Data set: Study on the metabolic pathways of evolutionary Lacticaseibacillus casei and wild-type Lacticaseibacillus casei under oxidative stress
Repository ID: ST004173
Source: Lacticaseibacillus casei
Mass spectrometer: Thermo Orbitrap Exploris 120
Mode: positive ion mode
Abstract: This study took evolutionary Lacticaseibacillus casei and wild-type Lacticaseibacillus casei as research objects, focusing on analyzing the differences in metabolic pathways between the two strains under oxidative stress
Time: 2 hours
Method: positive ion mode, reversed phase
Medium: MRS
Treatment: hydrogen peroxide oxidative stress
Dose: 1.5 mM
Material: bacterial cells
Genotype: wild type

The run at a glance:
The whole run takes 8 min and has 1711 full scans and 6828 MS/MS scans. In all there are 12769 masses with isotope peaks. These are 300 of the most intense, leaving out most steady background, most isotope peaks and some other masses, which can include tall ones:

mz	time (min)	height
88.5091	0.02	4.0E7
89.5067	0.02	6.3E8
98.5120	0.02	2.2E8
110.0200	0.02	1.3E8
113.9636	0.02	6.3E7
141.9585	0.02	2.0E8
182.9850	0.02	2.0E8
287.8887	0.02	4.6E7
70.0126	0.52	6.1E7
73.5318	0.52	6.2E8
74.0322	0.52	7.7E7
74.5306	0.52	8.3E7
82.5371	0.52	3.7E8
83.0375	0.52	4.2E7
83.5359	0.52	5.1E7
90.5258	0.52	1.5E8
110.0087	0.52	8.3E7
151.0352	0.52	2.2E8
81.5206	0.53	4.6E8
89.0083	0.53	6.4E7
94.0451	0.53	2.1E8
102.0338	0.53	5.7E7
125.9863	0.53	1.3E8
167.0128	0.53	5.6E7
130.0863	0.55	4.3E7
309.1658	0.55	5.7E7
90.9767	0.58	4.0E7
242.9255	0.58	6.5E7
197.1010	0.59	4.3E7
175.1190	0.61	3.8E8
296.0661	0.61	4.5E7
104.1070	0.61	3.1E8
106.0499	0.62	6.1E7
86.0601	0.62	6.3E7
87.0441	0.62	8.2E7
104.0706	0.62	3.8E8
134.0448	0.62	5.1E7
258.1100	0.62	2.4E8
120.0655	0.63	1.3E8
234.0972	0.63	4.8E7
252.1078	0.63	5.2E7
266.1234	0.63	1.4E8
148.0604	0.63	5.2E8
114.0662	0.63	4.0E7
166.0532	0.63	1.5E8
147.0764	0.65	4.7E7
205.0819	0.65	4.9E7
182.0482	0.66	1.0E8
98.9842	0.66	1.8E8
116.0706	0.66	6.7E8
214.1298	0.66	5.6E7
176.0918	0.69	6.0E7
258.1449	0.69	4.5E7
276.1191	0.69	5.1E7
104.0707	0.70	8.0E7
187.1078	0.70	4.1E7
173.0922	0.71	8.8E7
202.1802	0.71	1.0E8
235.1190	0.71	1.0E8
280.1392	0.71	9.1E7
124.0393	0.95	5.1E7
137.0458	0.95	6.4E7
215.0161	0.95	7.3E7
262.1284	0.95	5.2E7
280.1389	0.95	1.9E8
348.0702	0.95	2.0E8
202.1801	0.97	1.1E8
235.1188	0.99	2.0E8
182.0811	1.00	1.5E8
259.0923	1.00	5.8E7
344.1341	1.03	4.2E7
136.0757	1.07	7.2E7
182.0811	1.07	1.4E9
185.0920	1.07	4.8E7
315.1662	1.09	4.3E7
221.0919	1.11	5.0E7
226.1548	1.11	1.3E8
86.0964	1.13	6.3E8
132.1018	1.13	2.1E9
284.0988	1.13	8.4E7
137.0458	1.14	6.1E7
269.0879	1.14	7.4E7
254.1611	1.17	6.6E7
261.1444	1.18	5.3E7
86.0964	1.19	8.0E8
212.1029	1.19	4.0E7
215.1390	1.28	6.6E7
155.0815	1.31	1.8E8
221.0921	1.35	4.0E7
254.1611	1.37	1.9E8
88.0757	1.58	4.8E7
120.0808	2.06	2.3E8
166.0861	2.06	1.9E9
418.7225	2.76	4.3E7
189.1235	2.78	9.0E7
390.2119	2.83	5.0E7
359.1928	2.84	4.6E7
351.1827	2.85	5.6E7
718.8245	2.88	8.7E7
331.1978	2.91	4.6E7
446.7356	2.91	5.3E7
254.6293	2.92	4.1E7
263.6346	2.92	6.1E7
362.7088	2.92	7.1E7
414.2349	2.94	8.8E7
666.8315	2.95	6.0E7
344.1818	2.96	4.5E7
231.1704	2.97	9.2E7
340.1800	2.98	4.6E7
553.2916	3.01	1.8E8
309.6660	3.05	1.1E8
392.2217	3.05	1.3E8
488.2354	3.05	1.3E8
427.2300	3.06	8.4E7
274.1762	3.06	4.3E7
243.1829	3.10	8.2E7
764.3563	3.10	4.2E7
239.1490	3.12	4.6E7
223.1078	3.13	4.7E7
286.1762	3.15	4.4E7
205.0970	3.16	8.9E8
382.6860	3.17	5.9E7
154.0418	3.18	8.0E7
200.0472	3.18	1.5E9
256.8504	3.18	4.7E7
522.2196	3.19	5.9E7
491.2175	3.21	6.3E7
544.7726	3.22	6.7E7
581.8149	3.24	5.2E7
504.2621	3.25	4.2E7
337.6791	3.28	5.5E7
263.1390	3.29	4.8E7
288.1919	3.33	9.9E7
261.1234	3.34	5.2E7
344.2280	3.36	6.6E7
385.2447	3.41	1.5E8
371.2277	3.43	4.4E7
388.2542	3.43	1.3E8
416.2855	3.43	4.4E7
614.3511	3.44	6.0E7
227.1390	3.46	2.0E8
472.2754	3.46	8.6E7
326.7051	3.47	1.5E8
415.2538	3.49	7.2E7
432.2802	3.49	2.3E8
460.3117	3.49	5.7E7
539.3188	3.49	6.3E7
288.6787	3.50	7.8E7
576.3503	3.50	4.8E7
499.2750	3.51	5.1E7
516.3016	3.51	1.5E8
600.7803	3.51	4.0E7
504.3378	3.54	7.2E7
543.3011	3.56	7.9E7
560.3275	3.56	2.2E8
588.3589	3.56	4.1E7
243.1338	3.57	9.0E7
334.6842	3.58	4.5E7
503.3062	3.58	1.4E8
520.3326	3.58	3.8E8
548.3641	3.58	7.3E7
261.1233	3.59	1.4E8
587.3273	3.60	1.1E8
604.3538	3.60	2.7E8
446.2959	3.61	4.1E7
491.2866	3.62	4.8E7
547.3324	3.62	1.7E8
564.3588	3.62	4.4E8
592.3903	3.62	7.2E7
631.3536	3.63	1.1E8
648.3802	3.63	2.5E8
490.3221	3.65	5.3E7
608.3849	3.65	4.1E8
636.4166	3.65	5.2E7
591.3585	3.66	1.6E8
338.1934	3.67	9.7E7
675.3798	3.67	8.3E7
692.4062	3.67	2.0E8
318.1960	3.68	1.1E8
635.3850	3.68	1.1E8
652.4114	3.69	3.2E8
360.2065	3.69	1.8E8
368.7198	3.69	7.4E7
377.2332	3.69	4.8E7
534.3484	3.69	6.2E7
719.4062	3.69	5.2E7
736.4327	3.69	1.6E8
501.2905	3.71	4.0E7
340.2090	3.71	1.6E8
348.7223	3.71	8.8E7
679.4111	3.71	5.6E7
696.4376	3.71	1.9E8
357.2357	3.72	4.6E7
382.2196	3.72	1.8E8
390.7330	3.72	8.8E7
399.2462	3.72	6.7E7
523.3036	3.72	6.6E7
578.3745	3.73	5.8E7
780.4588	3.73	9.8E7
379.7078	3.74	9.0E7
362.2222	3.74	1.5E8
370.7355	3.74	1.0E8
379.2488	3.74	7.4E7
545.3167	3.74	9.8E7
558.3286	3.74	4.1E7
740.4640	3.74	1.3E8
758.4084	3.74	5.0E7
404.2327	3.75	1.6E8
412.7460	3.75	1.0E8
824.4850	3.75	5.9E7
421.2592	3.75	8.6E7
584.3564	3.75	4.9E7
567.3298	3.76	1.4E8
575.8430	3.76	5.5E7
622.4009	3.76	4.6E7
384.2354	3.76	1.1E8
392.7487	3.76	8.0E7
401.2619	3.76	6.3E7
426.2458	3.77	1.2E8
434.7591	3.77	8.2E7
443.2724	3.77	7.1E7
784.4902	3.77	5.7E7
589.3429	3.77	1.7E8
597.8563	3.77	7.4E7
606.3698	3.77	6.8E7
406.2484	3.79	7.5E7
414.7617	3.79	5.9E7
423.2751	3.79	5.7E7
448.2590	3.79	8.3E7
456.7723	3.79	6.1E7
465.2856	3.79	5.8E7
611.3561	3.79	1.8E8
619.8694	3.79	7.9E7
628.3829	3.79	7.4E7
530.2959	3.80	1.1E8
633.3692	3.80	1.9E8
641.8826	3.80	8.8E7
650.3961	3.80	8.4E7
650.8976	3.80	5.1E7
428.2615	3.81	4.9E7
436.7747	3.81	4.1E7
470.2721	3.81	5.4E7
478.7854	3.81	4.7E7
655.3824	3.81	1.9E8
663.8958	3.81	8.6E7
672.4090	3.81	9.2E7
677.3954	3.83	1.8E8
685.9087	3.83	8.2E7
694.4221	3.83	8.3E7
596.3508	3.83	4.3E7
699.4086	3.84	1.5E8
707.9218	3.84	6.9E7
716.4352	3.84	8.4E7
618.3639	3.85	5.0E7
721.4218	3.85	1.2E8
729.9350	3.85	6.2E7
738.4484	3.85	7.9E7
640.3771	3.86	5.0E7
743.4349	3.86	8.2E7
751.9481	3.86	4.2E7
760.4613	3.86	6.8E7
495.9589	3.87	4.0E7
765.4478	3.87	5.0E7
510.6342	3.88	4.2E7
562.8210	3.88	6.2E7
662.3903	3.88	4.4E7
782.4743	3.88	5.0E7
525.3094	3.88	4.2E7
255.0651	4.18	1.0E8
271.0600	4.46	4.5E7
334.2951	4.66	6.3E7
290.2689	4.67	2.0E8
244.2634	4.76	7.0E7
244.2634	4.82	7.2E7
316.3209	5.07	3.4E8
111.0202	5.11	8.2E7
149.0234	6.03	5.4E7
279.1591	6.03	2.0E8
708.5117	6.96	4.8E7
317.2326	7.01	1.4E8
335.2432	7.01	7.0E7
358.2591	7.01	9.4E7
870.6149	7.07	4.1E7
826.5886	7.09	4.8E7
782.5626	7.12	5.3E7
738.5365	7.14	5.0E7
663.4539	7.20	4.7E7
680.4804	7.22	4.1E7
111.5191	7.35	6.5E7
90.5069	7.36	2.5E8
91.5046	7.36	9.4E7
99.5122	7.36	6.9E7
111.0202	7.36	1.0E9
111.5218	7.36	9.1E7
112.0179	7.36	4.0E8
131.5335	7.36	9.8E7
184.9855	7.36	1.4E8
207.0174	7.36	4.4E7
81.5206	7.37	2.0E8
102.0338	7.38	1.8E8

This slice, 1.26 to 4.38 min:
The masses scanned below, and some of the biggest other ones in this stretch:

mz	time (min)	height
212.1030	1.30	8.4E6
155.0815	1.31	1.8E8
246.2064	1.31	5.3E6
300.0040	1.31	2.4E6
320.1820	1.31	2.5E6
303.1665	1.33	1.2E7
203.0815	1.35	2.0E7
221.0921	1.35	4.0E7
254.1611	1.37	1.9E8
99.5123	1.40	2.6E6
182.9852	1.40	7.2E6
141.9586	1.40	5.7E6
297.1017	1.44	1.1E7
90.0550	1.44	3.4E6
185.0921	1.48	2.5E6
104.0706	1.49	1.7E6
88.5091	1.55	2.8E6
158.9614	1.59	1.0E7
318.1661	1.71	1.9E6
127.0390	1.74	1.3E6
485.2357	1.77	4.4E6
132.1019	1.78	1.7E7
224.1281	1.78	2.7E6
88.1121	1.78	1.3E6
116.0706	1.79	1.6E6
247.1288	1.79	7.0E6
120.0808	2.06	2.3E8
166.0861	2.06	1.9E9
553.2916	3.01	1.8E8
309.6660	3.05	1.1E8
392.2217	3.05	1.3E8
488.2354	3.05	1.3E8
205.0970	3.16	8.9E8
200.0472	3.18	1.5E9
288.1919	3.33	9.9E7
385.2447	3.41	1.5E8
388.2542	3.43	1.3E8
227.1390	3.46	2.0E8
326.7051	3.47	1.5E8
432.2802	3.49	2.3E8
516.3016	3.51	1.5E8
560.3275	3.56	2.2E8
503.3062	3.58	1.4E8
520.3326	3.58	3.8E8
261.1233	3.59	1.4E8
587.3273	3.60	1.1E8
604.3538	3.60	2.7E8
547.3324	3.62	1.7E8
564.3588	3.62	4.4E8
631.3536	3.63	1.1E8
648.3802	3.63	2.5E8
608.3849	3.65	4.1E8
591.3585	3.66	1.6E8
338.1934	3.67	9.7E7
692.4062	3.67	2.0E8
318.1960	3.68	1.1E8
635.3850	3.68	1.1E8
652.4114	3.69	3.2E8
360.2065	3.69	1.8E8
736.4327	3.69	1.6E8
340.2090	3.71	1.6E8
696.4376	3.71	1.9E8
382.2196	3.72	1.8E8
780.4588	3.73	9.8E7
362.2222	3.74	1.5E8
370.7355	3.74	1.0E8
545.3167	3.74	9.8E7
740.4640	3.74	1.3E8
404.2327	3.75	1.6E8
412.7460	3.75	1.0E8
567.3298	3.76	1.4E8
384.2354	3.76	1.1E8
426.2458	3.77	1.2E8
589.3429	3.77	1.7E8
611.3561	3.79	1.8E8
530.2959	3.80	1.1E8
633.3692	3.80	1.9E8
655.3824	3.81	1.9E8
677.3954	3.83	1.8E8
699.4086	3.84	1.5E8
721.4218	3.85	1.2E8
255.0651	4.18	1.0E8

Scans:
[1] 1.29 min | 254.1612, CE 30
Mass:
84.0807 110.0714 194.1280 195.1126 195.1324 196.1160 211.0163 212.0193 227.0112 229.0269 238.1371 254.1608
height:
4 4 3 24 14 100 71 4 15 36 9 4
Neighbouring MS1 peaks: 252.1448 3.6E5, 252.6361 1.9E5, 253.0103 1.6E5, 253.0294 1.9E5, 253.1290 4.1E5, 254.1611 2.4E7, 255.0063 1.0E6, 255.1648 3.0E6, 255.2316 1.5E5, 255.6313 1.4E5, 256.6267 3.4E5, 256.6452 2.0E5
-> Composition C11H20N5O2+; not identified further. A better scan would help confirm this. Much of the strong signal is not assigned to this ion.

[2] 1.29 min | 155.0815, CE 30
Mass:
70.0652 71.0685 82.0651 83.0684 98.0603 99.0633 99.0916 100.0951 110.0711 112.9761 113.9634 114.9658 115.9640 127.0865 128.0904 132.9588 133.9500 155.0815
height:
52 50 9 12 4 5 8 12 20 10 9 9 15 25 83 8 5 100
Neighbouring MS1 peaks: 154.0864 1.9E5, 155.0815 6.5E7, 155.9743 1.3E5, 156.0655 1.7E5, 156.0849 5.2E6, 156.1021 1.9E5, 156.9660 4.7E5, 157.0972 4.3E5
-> Composition C7H11N2O2+; not identified further. Possibly formed in the source.

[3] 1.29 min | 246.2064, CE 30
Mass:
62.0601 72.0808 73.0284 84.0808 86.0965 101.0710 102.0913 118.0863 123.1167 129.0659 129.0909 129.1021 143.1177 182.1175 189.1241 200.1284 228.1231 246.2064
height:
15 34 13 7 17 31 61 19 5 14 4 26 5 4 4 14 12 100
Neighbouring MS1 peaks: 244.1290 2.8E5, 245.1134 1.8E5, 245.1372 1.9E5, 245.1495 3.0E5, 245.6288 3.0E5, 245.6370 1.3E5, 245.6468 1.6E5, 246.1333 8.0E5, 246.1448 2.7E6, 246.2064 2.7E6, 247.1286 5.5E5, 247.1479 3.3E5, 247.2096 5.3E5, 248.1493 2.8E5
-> Tentative composition C13H28NO3+. Confidence 0.54. The spectrum may be mixed.
Assigned peaks:
- 62.0601 = C2H8NO+ loss of C11H20O2
- 72.0808 = C4H10N+ loss of C9H18O3
- 73.0284 = C3H5O2+ loss of C10H23NO
- 84.0808 = C5H10N+ loss of C8H18O3
- 86.0965 = C5H12N+ loss of C8H16O3
- 102.0913 = C5H12NO+ loss of C8H16O2
- 118.0863 = C5H12NO2+ loss of C8H16O
- 123.1167 = C9H15+
- 129.0909 = C7H13O2+ loss of C6H15NO
- 246.2064 = precursor

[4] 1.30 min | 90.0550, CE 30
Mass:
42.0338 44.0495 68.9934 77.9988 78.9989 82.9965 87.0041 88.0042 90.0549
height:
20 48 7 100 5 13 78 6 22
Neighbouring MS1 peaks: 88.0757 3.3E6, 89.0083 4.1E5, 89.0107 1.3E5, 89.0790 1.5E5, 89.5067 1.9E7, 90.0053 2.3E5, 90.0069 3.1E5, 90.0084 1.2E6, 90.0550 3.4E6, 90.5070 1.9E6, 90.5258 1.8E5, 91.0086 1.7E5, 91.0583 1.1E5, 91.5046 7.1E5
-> Ion C3H8NO2+, likely [M+H]+ of C3H7NO2; structure open. Much of the strong signal is not assigned to this ion. The spectrum may be mixed.

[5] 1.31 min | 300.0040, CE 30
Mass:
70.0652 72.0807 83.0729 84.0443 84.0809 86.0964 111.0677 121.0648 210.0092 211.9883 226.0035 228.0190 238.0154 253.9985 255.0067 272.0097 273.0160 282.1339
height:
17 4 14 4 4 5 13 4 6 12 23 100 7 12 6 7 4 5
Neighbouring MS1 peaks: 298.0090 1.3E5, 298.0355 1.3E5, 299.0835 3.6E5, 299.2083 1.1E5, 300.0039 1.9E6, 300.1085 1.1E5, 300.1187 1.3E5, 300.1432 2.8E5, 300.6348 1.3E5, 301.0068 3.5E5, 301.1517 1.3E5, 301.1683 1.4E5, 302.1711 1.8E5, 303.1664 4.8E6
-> Losses from the precursor: CH2O2 to 253.9985, C2H2O3 to 226.0035. Fragments with one fitting formula: 70.0652 C4H8N+. Commonly read as 70.0652 (proline immonium), though other structures fit. Formula: undetermined. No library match.

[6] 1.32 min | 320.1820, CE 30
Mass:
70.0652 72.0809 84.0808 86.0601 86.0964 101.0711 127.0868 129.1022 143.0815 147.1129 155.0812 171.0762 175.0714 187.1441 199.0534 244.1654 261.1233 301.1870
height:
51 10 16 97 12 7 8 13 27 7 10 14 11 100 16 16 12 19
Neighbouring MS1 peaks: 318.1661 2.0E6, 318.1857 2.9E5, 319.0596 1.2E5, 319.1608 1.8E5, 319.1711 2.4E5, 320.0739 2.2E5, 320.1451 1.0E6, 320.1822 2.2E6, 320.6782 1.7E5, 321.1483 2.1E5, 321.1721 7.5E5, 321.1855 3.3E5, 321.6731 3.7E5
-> Fragments with one fitting formula: 171.0762 C7H11N2O3+, 155.0812 C7H11N2O2+, 147.1129 C6H15N2O2+, 143.0815 C6H11N2O2+, 129.1022 C6H13N2O+, 127.0868 C6H11N2O+, 101.0711 C4H9N2O+, 86.0964 C5H12N+, 86.0601 C4H8NO+, 84.0808 C5H10N+, 72.0809 C4H10N+, 70.0652 C4H8N+. Commonly read as 84.0808 (lysine or pipecolate immonium), 70.0652 (proline immonium), though other structures fit. Formula candidates: C13H26N3O6+, score 0.31. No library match.

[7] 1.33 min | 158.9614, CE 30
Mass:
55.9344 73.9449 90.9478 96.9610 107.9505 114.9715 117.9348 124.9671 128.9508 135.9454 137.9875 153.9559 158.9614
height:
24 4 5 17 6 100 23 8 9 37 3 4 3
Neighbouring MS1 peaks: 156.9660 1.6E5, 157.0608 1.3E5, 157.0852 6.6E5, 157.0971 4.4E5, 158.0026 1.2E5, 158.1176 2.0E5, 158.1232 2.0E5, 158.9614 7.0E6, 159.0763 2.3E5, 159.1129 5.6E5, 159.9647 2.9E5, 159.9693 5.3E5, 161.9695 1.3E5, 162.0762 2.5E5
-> Likely salt cluster ion. Confidence 0.80.

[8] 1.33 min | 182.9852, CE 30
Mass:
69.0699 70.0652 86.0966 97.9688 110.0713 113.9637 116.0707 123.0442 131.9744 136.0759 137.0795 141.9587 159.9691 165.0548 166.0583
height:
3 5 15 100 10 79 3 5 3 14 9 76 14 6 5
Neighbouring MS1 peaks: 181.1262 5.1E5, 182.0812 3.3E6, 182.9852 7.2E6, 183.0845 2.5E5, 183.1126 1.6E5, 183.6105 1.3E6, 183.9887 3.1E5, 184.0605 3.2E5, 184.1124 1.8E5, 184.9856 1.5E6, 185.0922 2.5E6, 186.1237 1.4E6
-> Likely inorganic or metal-containing ion. Confidence 0.80.

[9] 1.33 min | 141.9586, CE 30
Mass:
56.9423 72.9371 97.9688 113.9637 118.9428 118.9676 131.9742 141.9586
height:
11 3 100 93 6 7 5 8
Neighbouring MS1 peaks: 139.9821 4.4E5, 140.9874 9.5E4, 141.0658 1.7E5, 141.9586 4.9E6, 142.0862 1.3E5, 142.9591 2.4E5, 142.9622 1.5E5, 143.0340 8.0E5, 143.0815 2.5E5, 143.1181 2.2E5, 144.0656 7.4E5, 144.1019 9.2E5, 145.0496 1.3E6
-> Likely inorganic or metal-containing ion. Confidence 0.80.

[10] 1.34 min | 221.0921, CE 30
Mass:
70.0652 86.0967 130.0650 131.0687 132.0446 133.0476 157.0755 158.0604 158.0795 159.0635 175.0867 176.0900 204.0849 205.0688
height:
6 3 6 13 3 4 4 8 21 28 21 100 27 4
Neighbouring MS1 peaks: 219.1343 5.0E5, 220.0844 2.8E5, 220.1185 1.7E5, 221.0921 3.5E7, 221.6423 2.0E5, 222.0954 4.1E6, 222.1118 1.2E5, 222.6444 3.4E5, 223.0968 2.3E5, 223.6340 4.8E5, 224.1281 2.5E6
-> Tentative composition C11H13N2O3+. Much of the strong signal is not assigned to this ion.

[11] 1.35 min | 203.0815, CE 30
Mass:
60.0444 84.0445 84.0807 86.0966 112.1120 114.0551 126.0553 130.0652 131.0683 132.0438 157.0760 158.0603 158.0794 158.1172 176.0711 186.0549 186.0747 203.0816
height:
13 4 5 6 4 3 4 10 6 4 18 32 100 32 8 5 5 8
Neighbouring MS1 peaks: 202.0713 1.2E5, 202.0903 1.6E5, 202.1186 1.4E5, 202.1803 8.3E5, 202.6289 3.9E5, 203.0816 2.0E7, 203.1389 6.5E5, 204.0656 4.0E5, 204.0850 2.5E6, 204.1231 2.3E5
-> Composition C11H11N2O2+; not identified further. A better scan would help confirm this. Much of the strong signal is not assigned to this ion.

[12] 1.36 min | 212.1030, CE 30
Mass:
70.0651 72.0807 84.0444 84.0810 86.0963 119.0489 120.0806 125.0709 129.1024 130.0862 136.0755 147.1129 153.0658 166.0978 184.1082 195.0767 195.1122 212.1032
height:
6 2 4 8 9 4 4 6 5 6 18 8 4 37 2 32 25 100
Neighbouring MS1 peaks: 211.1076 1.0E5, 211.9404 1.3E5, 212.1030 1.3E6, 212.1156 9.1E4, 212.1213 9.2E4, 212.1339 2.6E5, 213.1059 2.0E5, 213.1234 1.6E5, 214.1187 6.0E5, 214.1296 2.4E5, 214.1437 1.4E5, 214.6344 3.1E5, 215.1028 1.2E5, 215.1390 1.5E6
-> Composition C9H14N3O3+; not identified further. Confidence 0.99. Class: Carboxylic acids and derivatives.
Assigned peaks:
- 70.0651 = C4H8N+ loss of C5H6N2O3
- 72.0807 = C4H10N+ loss of C5H4N2O3
- 84.0444 = C4H6NO+ loss of C5H8N2O2
- 84.0810 = C5H10N+ loss of C4H4N2O3
- 86.0963 = C5H12N+ loss of C4H2N2O3
- 119.0489 = C8H7O+ loss of CH7N3O2
- 120.0806 = C8H10N+ loss of CH4N2O3
- 125.0709 = C6H9N2O+ loss of C3H5NO2
- 129.1024 = C6H13N2O+ loss of C3HNO2
- 130.0862 = C6H12NO2+ loss of C3H2N2O
- 136.0755 = C8H10NO+ loss of CH4N2O2
- 153.0658 = C7H9N2O2+ loss of C2H5NO
- 166.0978 = C8H12N3O+ loss of CH2O2
- 184.1082 = C8H14N3O2+ loss of CO
- 195.0767 = C9H11N2O3+ loss of NH3
- 212.1032 = precursor

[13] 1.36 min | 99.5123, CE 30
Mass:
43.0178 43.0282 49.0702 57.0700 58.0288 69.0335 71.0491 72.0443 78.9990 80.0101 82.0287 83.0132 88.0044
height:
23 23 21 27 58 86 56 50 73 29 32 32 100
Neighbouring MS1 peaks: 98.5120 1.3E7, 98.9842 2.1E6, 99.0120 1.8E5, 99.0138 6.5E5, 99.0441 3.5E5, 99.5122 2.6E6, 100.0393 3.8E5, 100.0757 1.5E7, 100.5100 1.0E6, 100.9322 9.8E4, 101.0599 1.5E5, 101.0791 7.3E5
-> Formula: undetermined. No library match. The spectrum may be mixed.

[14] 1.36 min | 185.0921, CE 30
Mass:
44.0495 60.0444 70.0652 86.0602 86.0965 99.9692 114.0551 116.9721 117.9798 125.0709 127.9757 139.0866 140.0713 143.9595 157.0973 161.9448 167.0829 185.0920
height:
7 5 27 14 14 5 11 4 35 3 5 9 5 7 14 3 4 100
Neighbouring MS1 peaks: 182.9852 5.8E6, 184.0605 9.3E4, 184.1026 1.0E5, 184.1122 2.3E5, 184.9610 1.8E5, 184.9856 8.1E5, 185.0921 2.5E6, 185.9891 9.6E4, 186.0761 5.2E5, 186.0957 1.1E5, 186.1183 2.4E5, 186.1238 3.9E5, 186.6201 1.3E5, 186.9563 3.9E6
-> Ion C8H13N2O3+, likely [M+H]+ of C8H12N2O3; structure open. Confidence 0.72.
Structure candidates for C8H12N2O3 [M+H]+, most likely first:
- S,R,R-cyclo(Ala, OHPro), CC1N=C(O)C2CC(O)CN2C1=O (26%)
- O=C1NC(CO)C(=O)N2CCCC12 (6%)
- other (68%)
Assigned peaks:
- 44.0495 = C2H6N+ loss of C6H7NO3
- 60.0444 = C2H6NO+ loss of C6H7NO2
- 70.0652 = C4H8N+ loss of C4H5NO3
- 86.0602 = C4H8NO+ loss of C4H5NO2
- 86.0965 = C5H12N+ loss of C3HNO3
- 114.0551 = C5H8NO2+ loss of C3H5NO
- 125.0709 = C6H9N2O+ loss of C2H4O2
- 139.0866 = C7H11N2O+ loss of CH2O2
- 140.0713 = C7H10NO2+ loss of CH3NO
- 157.0973 = C7H13N2O2+ loss of CO
- 185.0920 = precursor

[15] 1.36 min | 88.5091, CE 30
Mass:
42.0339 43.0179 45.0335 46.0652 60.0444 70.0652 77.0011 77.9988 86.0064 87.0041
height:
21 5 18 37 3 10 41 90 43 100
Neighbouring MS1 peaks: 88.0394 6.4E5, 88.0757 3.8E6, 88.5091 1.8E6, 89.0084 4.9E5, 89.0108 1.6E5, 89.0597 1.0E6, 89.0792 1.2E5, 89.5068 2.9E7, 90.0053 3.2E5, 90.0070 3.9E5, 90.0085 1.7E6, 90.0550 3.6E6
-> Formula: undetermined. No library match. The spectrum may be mixed.

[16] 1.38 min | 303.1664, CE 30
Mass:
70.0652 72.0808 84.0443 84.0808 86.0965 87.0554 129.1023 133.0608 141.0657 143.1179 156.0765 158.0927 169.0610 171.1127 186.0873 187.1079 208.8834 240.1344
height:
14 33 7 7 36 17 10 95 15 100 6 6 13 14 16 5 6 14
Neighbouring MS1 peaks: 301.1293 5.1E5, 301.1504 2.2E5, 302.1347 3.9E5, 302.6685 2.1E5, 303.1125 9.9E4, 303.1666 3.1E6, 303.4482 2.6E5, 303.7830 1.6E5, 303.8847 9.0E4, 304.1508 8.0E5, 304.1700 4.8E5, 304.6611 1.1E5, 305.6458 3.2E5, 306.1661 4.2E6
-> Ion C12H23N4O5+, likely [M+H]+ of C12H22N4O5; structure open. Confidence 0.92.
Assigned peaks:
- 70.0652 = C4H8N+
- 72.0808 = C4H10N+
- 84.0443 = C4H6NO+
- 84.0808 = C5H10N+
- 86.0965 = C5H12N+
- 87.0554 = C3H7N2O+
- 129.1023 = C6H13N2O+ loss of C6H10N2O4
- 133.0608 = C4H9N2O3+ loss of C8H14N2O2
- 141.0657 = C6H9N2O2+ loss of C6H14N2O3
- 143.1179 = C7H15N2O+ loss of C5H8N2O4
- 156.0765 = C6H10N3O2+ loss of C6H13NO3
- 158.0927 = C6H12N3O2+ loss of C6H11NO3
- 169.0610 = C7H9N2O3+ loss of C5H14N2O2
- 171.1127 = C8H15N2O2+ loss of C4H8N2O3
- 186.0873 = C7H12N3O3+ loss of C5H11NO2
- 187.1079 = C8H15N2O3+ loss of C4H8N2O2
- 240.1344 = C11H18N3O3+ loss of CH5NO2

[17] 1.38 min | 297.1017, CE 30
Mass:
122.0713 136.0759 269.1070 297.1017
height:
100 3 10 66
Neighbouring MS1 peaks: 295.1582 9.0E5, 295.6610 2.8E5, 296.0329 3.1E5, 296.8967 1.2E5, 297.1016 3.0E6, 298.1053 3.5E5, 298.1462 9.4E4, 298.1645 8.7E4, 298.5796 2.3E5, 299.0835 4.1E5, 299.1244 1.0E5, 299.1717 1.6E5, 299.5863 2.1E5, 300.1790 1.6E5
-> Composition C12H17N4O3S+; not identified further. Confidence 0.98.
Assigned peaks:
- 122.0713 = C6H8N3+ loss of C6H9NO3S
- 269.1070 = C11H17N4O2S+ loss of CO
- 297.1017 = precursor

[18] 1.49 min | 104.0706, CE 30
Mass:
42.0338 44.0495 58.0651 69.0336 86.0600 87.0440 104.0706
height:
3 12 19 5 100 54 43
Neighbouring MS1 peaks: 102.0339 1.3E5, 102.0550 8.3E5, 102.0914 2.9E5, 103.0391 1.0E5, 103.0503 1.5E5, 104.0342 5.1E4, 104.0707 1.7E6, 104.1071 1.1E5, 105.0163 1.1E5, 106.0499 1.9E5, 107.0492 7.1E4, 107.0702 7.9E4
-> Composition C4H10NO2+; not identified further. A better scan would help confirm this. Confidence 0.98.
Assigned peaks:
- 44.0495 = C2H6N+ loss of C2H4O2
- 58.0651 = C3H8N+ loss of CH2O2
- 69.0336 = C4H5O+ loss of H2O + NH3
- 86.0600 = C4H8NO+ loss of H2O
- 87.0440 = C4H7O2+ loss of NH3
- 104.0706 = precursor

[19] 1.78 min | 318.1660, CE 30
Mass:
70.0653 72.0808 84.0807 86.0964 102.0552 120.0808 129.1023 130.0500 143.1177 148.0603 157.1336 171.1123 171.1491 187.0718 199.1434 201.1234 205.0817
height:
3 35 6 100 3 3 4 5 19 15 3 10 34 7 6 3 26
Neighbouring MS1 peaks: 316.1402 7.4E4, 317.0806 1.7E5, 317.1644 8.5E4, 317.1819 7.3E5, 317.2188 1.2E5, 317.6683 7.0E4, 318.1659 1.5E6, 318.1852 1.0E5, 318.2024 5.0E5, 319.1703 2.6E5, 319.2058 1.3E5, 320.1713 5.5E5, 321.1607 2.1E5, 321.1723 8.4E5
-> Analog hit: Leu-Glu | CC(C)CC(N)C(=O)NC(CCC(=O)O)C(=O)O | [M+H]+ | delta +57.0215 | +C2H3NO. Ion C13H24N3O6+, neutral C13H23N3O6. Treat the relationship as a lead only.
Assigned peaks:
- 70.0653 = C4H8N+
- 72.0808 = C4H10N+
- 84.0807 = C5H10N+
- 86.0964 = C5H12N+
- 102.0552 = C4H8NO2+
- 129.1023 = C6H13N2O+ loss of C7H11NO5
- 130.0500 = C5H8NO3+ loss of C8H16N2O3
- 143.1177 = C7H15N2O+ loss of C6H9NO5
- 148.0603 = C5H10NO4+ loss of C8H14N2O2
- 171.1123 = C8H15N2O2+ loss of C5H9NO4
- 187.0718 = C7H11N2O4+ loss of C6H13NO2
- 205.0817 = C7H13N2O5+ loss of C6H11NO

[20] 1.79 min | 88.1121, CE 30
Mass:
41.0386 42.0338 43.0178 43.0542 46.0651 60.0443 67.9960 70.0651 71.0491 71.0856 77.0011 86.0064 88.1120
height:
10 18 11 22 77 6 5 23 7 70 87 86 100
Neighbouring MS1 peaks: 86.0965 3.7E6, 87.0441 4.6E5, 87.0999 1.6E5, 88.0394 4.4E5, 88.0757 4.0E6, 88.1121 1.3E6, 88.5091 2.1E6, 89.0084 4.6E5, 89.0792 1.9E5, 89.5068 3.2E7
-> Ion C5H14N+, likely [M+H]+ of C5H13N; structure open. The spectrum may be mixed.

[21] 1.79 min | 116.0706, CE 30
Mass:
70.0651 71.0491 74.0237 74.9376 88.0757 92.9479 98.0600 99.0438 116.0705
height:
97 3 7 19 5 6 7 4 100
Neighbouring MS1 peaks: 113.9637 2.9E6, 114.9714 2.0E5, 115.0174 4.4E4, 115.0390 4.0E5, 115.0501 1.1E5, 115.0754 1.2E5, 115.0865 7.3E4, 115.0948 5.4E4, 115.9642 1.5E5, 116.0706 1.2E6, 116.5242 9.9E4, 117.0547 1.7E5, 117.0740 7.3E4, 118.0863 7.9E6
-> Composition C5H10NO2+; not identified further. Possibly formed in the source. Confidence 1.00.
Assigned peaks:
- 70.0651 = C4H8N+ loss of CH2O2
- 74.0237 = C2H4NO2+ loss of C3H6
- 88.0757 = C4H10NO+ loss of CO
- 98.0600 = C5H8NO+ loss of H2O
- 99.0438 = C5H7O2+ loss of NH3
- 116.0705 = precursor

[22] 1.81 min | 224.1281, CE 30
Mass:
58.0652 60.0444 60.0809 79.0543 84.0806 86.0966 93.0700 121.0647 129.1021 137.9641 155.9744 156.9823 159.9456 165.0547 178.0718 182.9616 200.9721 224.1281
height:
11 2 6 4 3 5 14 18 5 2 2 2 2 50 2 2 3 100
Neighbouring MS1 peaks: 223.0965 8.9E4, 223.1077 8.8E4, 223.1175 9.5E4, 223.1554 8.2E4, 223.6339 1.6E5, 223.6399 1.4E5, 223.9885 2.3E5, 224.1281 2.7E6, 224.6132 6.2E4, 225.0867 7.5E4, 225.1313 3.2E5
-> Composition C12H18NO3+; not identified further. Confidence 1.00.
Assigned peaks:
- 58.0652 = C3H8N+ loss of C9H10O3
- 60.0809 = C3H10N+ loss of C9H8O3
- 79.0543 = C6H7+ loss of C6H11NO3
- 84.0806 = C5H10N+ loss of C7H8O3
- 86.0966 = C5H12N+ loss of C7H6O3
- 93.0700 = C7H9+ loss of C5H9NO3
- 121.0647 = C8H9O+ loss of C4H9NO2
- 165.0547 = C9H9O3+ loss of C3H9N
- 224.1281 = precursor

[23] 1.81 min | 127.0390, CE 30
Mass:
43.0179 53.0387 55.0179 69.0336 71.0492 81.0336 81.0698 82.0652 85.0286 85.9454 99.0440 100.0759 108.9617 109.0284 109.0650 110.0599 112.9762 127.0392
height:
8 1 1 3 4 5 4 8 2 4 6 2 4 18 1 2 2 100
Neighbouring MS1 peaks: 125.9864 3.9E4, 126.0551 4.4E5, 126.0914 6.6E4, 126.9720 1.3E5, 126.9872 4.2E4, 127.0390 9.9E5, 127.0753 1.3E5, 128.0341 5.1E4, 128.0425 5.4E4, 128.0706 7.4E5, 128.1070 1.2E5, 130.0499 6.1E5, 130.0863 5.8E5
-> Composition C6H7O3+; not identified further. Confidence 1.00.
Assigned peaks:
- 43.0179 = C2H3O+ loss of C4H4O2
- 53.0387 = C4H5+ loss of C2H2O3
- 55.0179 = C3H3O+ loss of C3H4O2
- 69.0336 = C4H5O+ loss of C2H2O2
- 71.0492 = C4H7O+ loss of C2O2
- 81.0336 = C5H5O+ loss of CH2O2
- 85.0286 = C4H5O2+ loss of C2H2O
- 99.0440 = C5H7O2+ loss of CO
- 109.0284 = C6H5O2+ loss of H2O
- 127.0392 = precursor

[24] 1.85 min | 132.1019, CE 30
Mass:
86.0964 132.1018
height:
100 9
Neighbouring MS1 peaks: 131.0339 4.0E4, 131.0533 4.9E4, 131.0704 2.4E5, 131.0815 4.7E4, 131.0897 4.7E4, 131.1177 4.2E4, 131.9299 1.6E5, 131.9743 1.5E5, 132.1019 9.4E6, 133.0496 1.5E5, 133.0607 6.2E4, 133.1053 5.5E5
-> Ion C6H14NO2+, likely [M+H]+ of C6H13NO2; structure open. Confidence 0.99. Class: Carboxylic acids and derivatives.
Structure candidates for C6H13NO2 [M+H]+, most likely first:
- Leucine, CC(C)CC(N)C(=O)O (28%)
- Isoleucine, CCC(C)C(N)C(=O)O (8%)
- other (64%)
Assigned peaks:
- 86.0964 = C5H12N+ loss of CH2O2
- 132.1018 = precursor

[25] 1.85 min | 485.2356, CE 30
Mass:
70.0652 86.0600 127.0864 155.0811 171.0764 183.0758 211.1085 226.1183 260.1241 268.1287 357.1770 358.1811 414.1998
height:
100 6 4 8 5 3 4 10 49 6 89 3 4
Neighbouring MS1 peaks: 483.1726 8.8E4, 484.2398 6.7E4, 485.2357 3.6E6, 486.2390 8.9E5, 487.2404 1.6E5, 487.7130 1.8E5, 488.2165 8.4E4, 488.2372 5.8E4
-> Ion C20H33N6O8+, likely [M+H]+ of C20H32N6O8; structure open. Confidence 0.96.
Assigned peaks:
- 70.0652 = C4H8N+
- 86.0600 = C4H8NO+
- 127.0864 = C6H11N2O+
- 155.0811 = C7H11N2O2+
- 171.0764 = C7H11N2O3+
- 211.1085 = C10H15N2O3+
- 226.1183 = C10H16N3O3+
- 260.1241 = C10H18N3O5+
- 268.1287 = C12H18N3O4+
- 357.1770 = C15H25N4O6+ loss of C5H8N2O2

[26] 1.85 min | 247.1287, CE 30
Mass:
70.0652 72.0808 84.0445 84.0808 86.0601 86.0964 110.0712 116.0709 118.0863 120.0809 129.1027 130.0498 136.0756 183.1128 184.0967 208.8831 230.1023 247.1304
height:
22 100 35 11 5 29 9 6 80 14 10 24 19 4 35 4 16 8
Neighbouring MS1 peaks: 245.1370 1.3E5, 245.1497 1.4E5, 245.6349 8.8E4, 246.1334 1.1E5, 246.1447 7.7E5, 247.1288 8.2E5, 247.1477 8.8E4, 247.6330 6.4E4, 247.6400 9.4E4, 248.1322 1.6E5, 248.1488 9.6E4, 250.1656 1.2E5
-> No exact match. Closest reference: gamma-Glutamylleucine, CC(C)CC(N=C(O)CCC(N)C(=O)O)C(=O)O ([M+H]+ 261.1445), shifted by -14.0157 (-CH2). That gives C10H18N2O5 ([M+H]+). Likely change: one CH2 fewer (demethylated form or lower homolog). The scaffold is a hypothesis.
Assigned peaks:
- 72.0808 = C4H10N+ loss of C6H9NO5
- 84.0445 = C4H6NO+ loss of C6H13NO4
- 86.0601 = C4H8NO+ loss of C6H11NO4
- 86.0964 = C5H12N+ loss of C5H7NO5
- 118.0863 = C5H12NO2+ loss of C5H7NO3
- 130.0498 = C5H8NO3+ loss of C5H11NO2
- 184.0967 = C9H14NO3+ loss of CH5NO2
- 230.1023 = C10H16NO5+ loss of NH3
- 247.1304 = precursor

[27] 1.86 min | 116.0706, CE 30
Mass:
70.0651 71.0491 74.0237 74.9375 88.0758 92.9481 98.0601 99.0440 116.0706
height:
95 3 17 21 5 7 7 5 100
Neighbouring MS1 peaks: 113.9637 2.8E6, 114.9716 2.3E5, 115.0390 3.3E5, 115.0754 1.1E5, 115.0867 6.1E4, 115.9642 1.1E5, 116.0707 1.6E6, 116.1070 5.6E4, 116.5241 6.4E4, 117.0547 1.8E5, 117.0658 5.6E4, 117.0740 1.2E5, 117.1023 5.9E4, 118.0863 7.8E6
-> Composition C5H10NO2+; not identified further. Possibly formed in the source. Confidence 1.00.
Assigned peaks:
- 70.0651 = C4H8N+ loss of CH2O2
- 74.0237 = C2H4NO2+ loss of C3H6
- 88.0758 = C4H10NO+ loss of CO
- 98.0601 = C5H8NO+ loss of H2O
- 99.0440 = C5H7O2+ loss of NH3
- 116.0706 = precursor

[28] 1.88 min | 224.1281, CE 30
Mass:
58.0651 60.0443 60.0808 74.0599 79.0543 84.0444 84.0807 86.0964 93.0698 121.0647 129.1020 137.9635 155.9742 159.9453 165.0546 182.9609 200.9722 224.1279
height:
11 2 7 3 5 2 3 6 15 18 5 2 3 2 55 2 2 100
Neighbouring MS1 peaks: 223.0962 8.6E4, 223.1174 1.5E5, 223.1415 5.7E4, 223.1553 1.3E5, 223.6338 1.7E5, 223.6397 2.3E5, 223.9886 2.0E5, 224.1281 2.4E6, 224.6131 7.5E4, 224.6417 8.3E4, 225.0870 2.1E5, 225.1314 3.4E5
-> Composition C12H18NO3+; not identified further. Confidence 1.00.
Assigned peaks:
- 58.0651 = C3H8N+ loss of C9H10O3
- 60.0443 = C2H6NO+ loss of C10H12O2
- 60.0808 = C3H10N+ loss of C9H8O3
- 74.0599 = C3H8NO+ loss of C9H10O2
- 79.0543 = C6H7+ loss of C6H11NO3
- 84.0807 = C5H10N+ loss of C7H8O3
- 86.0964 = C5H12N+ loss of C7H6O3
- 93.0698 = C7H9+ loss of C5H9NO3
- 121.0647 = C8H9O+ loss of C4H9NO2
- 165.0546 = C9H9O3+ loss of C3H9N
- 224.1279 = precursor

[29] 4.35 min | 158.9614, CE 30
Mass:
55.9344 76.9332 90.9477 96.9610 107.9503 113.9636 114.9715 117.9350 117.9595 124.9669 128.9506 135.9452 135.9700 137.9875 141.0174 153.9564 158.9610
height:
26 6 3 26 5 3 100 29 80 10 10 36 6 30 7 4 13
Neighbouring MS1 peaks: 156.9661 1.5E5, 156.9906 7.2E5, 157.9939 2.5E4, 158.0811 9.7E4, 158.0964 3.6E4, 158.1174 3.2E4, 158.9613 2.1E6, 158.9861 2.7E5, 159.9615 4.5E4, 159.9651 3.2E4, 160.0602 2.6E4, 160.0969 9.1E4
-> Likely salt cluster ion. Confidence 0.80.

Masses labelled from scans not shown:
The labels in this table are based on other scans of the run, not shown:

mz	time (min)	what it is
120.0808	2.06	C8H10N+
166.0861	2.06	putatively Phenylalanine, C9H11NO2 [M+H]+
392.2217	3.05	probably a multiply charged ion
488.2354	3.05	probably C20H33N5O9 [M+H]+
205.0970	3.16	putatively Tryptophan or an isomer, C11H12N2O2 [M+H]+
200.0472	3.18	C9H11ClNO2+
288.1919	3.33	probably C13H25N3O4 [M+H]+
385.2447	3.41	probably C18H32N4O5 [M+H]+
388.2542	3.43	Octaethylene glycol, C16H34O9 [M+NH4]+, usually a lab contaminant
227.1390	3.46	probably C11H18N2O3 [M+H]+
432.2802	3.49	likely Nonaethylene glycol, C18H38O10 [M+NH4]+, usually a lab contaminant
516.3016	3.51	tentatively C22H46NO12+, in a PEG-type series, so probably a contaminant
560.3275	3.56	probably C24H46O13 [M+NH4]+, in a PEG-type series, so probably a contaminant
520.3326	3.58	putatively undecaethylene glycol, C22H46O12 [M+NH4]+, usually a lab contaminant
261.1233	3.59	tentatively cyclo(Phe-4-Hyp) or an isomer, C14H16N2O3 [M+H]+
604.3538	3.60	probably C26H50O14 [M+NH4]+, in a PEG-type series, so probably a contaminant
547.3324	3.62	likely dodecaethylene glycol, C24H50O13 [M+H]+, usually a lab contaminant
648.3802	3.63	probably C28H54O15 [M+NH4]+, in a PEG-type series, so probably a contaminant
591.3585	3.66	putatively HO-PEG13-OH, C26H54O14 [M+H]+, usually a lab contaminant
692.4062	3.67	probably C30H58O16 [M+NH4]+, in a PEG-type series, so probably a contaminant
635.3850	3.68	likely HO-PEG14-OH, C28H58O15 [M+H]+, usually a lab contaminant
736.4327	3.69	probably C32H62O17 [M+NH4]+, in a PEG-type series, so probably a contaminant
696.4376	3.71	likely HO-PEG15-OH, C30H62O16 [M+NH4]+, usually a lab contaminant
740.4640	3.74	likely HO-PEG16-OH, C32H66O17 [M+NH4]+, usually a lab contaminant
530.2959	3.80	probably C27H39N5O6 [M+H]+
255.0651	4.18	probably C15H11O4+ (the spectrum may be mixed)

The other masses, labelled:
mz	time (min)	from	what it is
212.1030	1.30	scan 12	C9H14N3O3+
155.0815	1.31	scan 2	probably C7H11N2O2+
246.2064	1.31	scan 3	tentatively C13H28NO3+ (the spectrum may be mixed)
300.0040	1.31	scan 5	not assigned
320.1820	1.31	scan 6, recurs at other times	not assigned (perhaps background, or a peak's tail)
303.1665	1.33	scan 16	probably C12H22N4O5 [M+H]+
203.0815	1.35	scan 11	probably C11H11N2O2+ (the spectrum may be mixed)
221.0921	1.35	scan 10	tentatively C11H13N2O3+ (the spectrum may be mixed)
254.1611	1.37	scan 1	probably C11H20N5O2+ (the spectrum may be mixed)
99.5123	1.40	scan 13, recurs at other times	not assigned (perhaps background, or a peak's tail)
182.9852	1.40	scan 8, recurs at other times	probably an inorganic or metal-containing ion (perhaps background, or a peak's tail)
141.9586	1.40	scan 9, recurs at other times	probably an inorganic or metal-containing ion (perhaps background, or a peak's tail)
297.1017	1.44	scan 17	C12H17N4O3S+
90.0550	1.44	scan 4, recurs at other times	probably C3H7NO2 [M+H]+ (the spectrum may be mixed) (perhaps background, or a peak's tail)
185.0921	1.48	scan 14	probably C8H12N2O3 [M+H]+
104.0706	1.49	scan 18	probably C4H10NO2+
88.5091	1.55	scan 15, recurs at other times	not assigned (perhaps background, or a peak's tail)
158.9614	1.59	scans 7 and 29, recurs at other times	probably a salt cluster ion (perhaps background, or a peak's tail)
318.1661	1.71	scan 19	probably C13H23N3O6 [M+H]+
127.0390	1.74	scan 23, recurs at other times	C6H7O3+ (perhaps background, or a peak's tail)
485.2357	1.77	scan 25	probably C20H32N6O8 [M+H]+
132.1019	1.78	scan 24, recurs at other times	probably C6H13NO2 [M+H]+ (perhaps background, or a peak's tail)
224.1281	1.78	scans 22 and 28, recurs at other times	C12H18NO3+ (perhaps background, or a peak's tail)
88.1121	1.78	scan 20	probably C5H13N [M+H]+ (the spectrum may be mixed)
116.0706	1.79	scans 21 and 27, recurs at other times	C5H10NO2+ (perhaps background, or a peak's tail)
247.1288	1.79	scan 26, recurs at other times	probably C10H18N2O5 [M+H]+ (perhaps background, or a peak's tail)
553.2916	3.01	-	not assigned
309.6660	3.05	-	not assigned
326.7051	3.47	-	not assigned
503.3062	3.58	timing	probably [M+H]+ of the molecule that gives 520.3326 (putatively undecaethylene glycol), usually a lab contaminant
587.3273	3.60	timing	probably [M+H]+ of the molecule that gives 604.3538 (C26H50O14), in a PEG-type series, so probably a contaminant
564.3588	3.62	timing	probably [M+NH4]+ of the molecule that gives 547.3324 (likely dodecaethylene glycol), usually a lab contaminant
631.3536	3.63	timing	probably [M+H]+ of the molecule that gives 648.3802 (C28H54O15), in a PEG-type series, so probably a contaminant
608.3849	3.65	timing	probably [M+NH4]+ of the molecule that gives 591.3585 (putatively HO-PEG13-OH), usually a lab contaminant
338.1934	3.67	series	likely a PEG-type polymer or detergent, in a series 44.026 Da apart in neutral mass
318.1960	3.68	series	likely a PEG-type polymer or detergent, in a series 44.026 Da apart in neutral mass
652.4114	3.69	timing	probably [M+NH4]+ of the molecule that gives 635.3850 (likely HO-PEG14-OH), usually a lab contaminant
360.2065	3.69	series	likely a PEG-type polymer or detergent, in a series 44.026 Da apart in neutral mass
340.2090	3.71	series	likely a PEG-type polymer or detergent, in a series 44.026 Da apart in neutral mass
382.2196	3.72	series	likely a PEG-type polymer or detergent, in a series 44.026 Da apart in neutral mass
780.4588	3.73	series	likely a PEG-type polymer or detergent, in a series 44.026 Da apart in neutral mass
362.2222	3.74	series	likely a PEG-type polymer or detergent, in a series 44.026 Da apart in neutral mass
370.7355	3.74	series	likely a PEG-type polymer or detergent, in a series 44.026 Da apart in neutral mass
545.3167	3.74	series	likely a PEG-type polymer or detergent, in a series 44.026 Da apart in neutral mass
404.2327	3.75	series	likely a PEG-type polymer or detergent, in a series 44.026 Da apart in neutral mass
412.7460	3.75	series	likely a PEG-type polymer or detergent, in a series 44.026 Da apart in neutral mass
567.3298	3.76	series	likely a PEG-type polymer or detergent, in a series 44.026 Da apart in neutral mass
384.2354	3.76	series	likely a PEG-type polymer or detergent, in a series 44.026 Da apart in neutral mass
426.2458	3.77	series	likely a PEG-type polymer or detergent, in a series 44.026 Da apart in neutral mass
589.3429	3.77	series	likely a PEG-type polymer or detergent, in a series 44.026 Da apart in neutral mass
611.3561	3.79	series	likely a PEG-type polymer or detergent, in a series 44.026 Da apart in neutral mass
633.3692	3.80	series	likely a PEG-type polymer or detergent, in a series 44.026 Da apart in neutral mass
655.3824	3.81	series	likely a PEG-type polymer or detergent, in a series 44.026 Da apart in neutral mass
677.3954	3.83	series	likely a PEG-type polymer or detergent, in a series 44.026 Da apart in neutral mass
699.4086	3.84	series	likely a PEG-type polymer or detergent, in a series 44.026 Da apart in neutral mass
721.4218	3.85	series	likely a PEG-type polymer or detergent, in a series 44.026 Da apart in neutral mass

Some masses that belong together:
- At 3.58 min, 2 masses probably come from one molecule, putatively undecaethylene glycol (C22H46O12), usually a lab contaminant: 520.3326 [M+NH4]+ and 503.3062 [M+H]+.
- At 3.60 min, 2 masses probably come from one molecule, C26H50O14, in a PEG-type series, so probably a contaminant: 604.3538 [M+NH4]+ and 587.3273 [M+H]+.
- At 3.62 min, 2 masses probably come from one molecule, likely dodecaethylene glycol (C24H50O13), usually a lab contaminant: 547.3324 [M+H]+ and 564.3588 [M+NH4]+.
- At 3.63 min, 2 masses probably come from one molecule, C28H54O15, in a PEG-type series, so probably a contaminant: 648.3802 [M+NH4]+ and 631.3536 [M+H]+.
- At 3.66 min, 2 masses probably come from one molecule, putatively HO-PEG13-OH (C26H54O14), usually a lab contaminant: 591.3585 [M+H]+ and 608.3849 [M+NH4]+.
- At 3.68 min, 2 masses probably come from one molecule, likely HO-PEG14-OH (C28H58O15), usually a lab contaminant: 635.3850 [M+H]+ and 652.4114 [M+NH4]+.